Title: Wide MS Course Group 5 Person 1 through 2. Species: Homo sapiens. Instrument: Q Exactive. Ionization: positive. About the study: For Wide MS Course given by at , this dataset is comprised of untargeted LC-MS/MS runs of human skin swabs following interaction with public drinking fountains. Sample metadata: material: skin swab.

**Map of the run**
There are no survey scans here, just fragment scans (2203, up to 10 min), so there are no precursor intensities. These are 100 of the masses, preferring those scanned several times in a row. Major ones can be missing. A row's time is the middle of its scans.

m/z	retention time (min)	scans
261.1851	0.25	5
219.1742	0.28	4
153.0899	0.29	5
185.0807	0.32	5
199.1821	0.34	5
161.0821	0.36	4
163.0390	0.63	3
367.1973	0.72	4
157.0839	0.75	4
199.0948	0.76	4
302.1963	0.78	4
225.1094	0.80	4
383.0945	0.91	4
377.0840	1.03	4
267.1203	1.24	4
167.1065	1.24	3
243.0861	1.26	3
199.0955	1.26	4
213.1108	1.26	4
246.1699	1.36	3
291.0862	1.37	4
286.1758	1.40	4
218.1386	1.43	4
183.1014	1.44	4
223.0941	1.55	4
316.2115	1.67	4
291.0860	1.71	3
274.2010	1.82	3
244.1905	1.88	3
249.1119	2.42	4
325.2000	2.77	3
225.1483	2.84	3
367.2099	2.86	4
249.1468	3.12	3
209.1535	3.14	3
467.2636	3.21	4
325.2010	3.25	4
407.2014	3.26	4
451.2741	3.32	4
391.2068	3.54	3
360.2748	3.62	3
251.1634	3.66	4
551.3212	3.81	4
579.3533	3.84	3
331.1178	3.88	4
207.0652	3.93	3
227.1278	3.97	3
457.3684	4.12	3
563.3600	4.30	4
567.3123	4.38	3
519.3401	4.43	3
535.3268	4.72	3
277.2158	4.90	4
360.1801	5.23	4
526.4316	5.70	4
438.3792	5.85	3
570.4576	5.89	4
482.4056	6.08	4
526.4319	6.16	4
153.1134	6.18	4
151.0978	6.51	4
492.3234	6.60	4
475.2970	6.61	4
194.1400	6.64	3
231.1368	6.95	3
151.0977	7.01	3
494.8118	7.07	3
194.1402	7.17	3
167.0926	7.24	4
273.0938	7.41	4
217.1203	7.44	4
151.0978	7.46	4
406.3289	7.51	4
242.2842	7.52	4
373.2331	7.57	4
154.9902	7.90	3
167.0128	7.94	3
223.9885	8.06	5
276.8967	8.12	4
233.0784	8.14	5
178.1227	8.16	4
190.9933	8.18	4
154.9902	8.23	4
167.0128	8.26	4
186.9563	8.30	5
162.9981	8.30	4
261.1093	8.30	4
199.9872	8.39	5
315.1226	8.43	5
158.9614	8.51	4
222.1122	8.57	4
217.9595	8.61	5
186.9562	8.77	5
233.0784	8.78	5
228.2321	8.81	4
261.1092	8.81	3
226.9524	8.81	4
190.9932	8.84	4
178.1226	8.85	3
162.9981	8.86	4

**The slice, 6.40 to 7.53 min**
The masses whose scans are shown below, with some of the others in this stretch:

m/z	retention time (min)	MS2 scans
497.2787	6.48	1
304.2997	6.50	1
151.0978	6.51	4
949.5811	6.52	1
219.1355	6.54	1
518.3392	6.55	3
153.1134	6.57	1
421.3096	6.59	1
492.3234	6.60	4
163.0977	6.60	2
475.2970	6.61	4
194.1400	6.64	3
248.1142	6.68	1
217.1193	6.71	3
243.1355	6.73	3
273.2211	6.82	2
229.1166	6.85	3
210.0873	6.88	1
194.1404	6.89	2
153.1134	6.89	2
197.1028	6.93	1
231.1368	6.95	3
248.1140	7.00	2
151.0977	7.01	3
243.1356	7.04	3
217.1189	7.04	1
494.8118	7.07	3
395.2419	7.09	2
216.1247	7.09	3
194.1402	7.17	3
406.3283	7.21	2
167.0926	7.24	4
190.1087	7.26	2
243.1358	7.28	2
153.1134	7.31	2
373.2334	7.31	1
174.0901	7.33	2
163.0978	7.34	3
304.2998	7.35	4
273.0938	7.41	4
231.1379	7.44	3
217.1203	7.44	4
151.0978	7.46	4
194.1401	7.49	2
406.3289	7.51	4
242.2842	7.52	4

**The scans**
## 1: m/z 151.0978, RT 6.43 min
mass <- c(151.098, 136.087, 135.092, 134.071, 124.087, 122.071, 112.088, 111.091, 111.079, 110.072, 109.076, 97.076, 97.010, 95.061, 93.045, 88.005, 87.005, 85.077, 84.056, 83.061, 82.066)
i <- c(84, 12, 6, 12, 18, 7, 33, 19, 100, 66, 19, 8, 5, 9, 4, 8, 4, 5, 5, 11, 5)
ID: Fragments: 134.071 C7H8N3+, 124.087 C6H10N3+, 112.088 C5H10N3+, 111.091 C6H11N2+, 110.072 C5H8N3+, 109.076 C6H9N2+. The ion is C7H11N4+.

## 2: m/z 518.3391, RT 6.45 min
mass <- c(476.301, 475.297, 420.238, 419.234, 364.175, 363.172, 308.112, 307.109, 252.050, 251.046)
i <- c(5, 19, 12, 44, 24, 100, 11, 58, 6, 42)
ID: Best ion formula, uncertain: C30H49NO4P+.

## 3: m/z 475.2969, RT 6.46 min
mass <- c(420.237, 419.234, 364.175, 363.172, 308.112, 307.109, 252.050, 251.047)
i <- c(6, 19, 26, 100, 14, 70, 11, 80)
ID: Ion C28H44O4P+, likely [M+H]+ of C28H43O4P; structure open.

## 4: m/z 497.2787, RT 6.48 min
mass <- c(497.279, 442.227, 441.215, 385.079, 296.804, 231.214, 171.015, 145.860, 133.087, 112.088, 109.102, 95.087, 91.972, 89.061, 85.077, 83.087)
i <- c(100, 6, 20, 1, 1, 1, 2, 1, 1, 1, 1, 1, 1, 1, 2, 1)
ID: Ion C28H43NaO4P+, likely [M+Na]+ of C28H43O4P; structure open. Another ion of the same compound would help confirm this.

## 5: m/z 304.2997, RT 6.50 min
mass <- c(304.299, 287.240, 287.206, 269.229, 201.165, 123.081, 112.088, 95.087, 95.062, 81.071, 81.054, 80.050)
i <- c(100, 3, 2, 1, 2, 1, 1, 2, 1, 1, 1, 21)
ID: The ion is C21H38N+. Class: Pyridines and derivatives.

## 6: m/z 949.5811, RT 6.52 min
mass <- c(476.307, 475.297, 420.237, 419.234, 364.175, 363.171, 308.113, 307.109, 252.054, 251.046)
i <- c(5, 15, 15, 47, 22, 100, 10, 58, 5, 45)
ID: Best ion formula, uncertain: C56H87O8P2+.

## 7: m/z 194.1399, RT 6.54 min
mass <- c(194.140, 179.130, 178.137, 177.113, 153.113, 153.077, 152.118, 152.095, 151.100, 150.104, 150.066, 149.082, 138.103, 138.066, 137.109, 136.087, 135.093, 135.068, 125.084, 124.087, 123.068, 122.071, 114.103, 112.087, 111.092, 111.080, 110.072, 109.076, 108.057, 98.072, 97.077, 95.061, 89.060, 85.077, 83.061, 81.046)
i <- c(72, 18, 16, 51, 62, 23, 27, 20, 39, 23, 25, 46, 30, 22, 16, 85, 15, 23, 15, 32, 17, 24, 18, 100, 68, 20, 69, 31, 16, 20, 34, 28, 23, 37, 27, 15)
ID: The ion is C9H16N5+.

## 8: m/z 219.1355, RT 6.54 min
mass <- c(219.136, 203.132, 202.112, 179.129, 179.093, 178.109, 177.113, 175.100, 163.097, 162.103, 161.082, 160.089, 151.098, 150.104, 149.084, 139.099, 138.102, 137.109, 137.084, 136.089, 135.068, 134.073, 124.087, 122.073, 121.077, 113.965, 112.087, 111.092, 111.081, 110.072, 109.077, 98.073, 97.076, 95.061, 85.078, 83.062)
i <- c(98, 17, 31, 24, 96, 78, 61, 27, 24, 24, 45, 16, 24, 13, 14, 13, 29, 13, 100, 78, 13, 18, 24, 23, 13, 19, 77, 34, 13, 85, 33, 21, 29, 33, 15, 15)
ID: The ion is C10H15N6+.

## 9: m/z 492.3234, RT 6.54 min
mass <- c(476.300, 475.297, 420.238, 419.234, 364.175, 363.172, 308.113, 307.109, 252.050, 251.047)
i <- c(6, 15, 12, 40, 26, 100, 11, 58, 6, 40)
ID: Appears at about the same time as scan 3, and together they fit one molecule, C28H43O4P, as [M+H]+ there and [M+NH4]+ here. [M+NH4]+ of C28H43O4P; best candidate, uncertain: bis(2,4-ditert-butylphenyl) hydrogen phosphate, CC(C)(C)c1ccc(OP(=O)(O)Oc2ccc(C(C)(C)C)cc2C(C)(C)C)c(C(C)(C)C)c1.
Candidates for C28H43O4P [M+NH4]+, with the chance of each: bis(2,4-ditert-butylphenyl) hydrogen phosphate, CC(C)(C)c1ccc(OP(=O)(O)Oc2ccc(C(C)(C)C)cc2C(C)(C)C)c(C(C)(C)C)c1 0.64 | bis(2,6-ditert-butylphenyl) hydrogen phosphate, CC(C)(C)c1cccc(C(C)(C)C)c1OP(=O)(O)Oc1c(C(C)(C)C)cccc1C(C)(C)C 0.04 | bis(3,5-ditert-butylphenyl) hydrogen phosphate, CC(C)(C)c1cc(OP(=O)(O)Oc2cc(C(C)(C)C)cc(C(C)(C)C)c2)cc(C(C)(C)C)c1 0.03 | something else 0.29

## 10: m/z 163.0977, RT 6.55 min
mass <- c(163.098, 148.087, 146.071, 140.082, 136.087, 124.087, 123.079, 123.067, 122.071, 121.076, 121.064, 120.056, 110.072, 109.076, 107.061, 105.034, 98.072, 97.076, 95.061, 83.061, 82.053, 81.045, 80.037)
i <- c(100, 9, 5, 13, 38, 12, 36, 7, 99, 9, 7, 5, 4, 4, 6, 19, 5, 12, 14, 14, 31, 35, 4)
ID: Peaks explained: 136.087 C7H10N3+, 122.071 C6H8N3+. The ion is C8H11N4+.

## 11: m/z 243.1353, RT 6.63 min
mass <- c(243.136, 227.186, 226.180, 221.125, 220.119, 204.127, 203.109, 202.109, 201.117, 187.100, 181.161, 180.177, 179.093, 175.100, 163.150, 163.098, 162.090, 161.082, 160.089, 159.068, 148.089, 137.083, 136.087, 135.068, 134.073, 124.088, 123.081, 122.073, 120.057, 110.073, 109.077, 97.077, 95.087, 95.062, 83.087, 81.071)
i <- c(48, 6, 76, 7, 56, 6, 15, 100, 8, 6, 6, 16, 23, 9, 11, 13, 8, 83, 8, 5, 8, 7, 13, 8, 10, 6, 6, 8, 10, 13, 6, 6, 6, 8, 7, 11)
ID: The ion is C12H15N6+. Another ion of the same compound would help confirm this.

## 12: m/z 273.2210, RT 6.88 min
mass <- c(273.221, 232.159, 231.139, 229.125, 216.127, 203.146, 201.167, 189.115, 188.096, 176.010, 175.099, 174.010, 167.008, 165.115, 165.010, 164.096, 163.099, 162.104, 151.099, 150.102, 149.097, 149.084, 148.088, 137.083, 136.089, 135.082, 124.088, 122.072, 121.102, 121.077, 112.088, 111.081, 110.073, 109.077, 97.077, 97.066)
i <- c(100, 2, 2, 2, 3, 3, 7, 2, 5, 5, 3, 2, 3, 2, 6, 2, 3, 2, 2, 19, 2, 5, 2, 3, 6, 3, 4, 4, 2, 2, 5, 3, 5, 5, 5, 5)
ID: Unassigned.

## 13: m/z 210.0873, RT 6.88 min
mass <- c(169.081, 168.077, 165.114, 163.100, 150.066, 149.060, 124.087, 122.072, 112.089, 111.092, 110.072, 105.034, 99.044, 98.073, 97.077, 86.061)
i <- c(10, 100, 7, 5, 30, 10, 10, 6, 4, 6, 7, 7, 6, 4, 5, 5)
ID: Best ion formula, uncertain: C9H12N3O3+. A better scan would help confirm this.

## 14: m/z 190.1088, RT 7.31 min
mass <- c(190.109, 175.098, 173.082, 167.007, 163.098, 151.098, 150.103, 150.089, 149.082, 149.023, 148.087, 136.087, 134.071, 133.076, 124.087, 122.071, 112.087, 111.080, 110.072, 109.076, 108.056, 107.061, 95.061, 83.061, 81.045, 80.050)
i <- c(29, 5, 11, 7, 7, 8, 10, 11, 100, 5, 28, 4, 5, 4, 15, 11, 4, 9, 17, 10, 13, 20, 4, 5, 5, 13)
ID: The ion is C9H12N5+.

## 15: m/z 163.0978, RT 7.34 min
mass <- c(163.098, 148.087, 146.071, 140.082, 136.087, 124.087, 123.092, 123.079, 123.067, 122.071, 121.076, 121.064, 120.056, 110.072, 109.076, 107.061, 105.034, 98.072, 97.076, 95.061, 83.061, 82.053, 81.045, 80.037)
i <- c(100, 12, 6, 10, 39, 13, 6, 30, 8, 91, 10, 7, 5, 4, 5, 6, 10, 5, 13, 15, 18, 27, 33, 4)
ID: The ion is C8H11N4+.

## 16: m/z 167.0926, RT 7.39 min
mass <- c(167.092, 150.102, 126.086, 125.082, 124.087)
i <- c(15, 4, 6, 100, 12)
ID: Assigned ions: 125.082 C5H9N4+, 124.087 C6H10N3+. The ion is C7H11N4O+.

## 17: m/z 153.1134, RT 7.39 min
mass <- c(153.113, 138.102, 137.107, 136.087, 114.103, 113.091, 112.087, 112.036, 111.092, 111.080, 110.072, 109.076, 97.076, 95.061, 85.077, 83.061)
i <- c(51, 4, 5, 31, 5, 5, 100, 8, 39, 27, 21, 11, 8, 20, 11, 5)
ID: The ion is C7H13N4+.

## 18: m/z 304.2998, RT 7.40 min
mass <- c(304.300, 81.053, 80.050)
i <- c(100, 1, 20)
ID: [M]+ of C21H38N: Cetylpyridinium, CCCCCCCCCCCCCCCC[n+]1ccccc1, or an isomer much like it.

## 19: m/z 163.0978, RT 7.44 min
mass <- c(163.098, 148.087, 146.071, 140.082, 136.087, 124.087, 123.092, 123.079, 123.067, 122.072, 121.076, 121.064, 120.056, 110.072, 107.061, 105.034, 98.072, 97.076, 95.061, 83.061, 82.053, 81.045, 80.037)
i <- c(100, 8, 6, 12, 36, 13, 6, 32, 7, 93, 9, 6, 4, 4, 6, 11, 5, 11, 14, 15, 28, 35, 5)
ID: The ion is C8H11N4+.

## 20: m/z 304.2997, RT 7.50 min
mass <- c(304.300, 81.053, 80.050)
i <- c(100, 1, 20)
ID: [M]+ of C21H38N: Cetylpyridinium, CCCCCCCCCCCCCCCC[n+]1ccccc1, or an isomer much like it.

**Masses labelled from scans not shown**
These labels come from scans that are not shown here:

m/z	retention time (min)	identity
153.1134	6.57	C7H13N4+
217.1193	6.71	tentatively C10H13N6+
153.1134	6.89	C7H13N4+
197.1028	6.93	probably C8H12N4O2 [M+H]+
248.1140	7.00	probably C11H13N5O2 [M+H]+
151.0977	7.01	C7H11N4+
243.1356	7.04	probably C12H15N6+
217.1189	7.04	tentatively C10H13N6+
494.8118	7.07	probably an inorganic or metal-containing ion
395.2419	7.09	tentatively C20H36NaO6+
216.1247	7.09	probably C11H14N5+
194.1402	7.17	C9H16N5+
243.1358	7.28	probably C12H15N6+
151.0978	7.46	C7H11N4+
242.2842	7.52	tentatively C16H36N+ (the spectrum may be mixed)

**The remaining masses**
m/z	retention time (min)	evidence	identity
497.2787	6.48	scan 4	probably C28H43O4P [M+Na]+
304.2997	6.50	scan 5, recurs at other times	C21H38N+ (perhaps background, or a peak's tail)
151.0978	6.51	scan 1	C7H11N4+
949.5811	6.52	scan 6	tentatively C56H87O8P2+
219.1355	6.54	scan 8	C10H15N6+
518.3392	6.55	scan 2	tentatively C30H49NO4P+
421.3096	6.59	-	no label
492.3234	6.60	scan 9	tentatively bis(2,4-ditert-butylphenyl) hydrogen phosphate, C28H43O4P [M+NH4]+, usually a lab contaminant
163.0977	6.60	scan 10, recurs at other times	C8H11N4+ (perhaps background, or a peak's tail)
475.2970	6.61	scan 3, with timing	probably [M+H]+ of the molecule that gives 492.3234 (C28H43O4P), usually a lab contaminant
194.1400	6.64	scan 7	C9H16N5+
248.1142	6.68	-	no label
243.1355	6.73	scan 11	probably C12H15N6+
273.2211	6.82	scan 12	no label
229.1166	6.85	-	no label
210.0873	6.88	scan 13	tentatively C9H12N3O3+
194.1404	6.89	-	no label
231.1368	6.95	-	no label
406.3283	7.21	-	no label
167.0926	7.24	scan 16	C7H11N4O+
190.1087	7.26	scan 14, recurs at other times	C9H12N5+ (perhaps background, or a peak's tail)
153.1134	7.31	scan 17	C7H13N4+
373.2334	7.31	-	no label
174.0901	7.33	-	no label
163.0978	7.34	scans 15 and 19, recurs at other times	C8H11N4+ (perhaps background, or a peak's tail)
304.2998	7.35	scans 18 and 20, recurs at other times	Cetylpyridinium or an isomer, C21H38N [M]+, usually a lab contaminant (perhaps background, or a peak's tail)
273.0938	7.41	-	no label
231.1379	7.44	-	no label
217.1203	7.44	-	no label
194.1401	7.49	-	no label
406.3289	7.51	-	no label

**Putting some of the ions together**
- At 6.60 min, 2 masses probably come from one molecule, tentatively bis(2,4-ditert-butylphenyl) hydrogen phosphate (C28H43O4P), usually a lab contaminant: 492.3234 [M+NH4]+ and 475.2970 [M+H]+.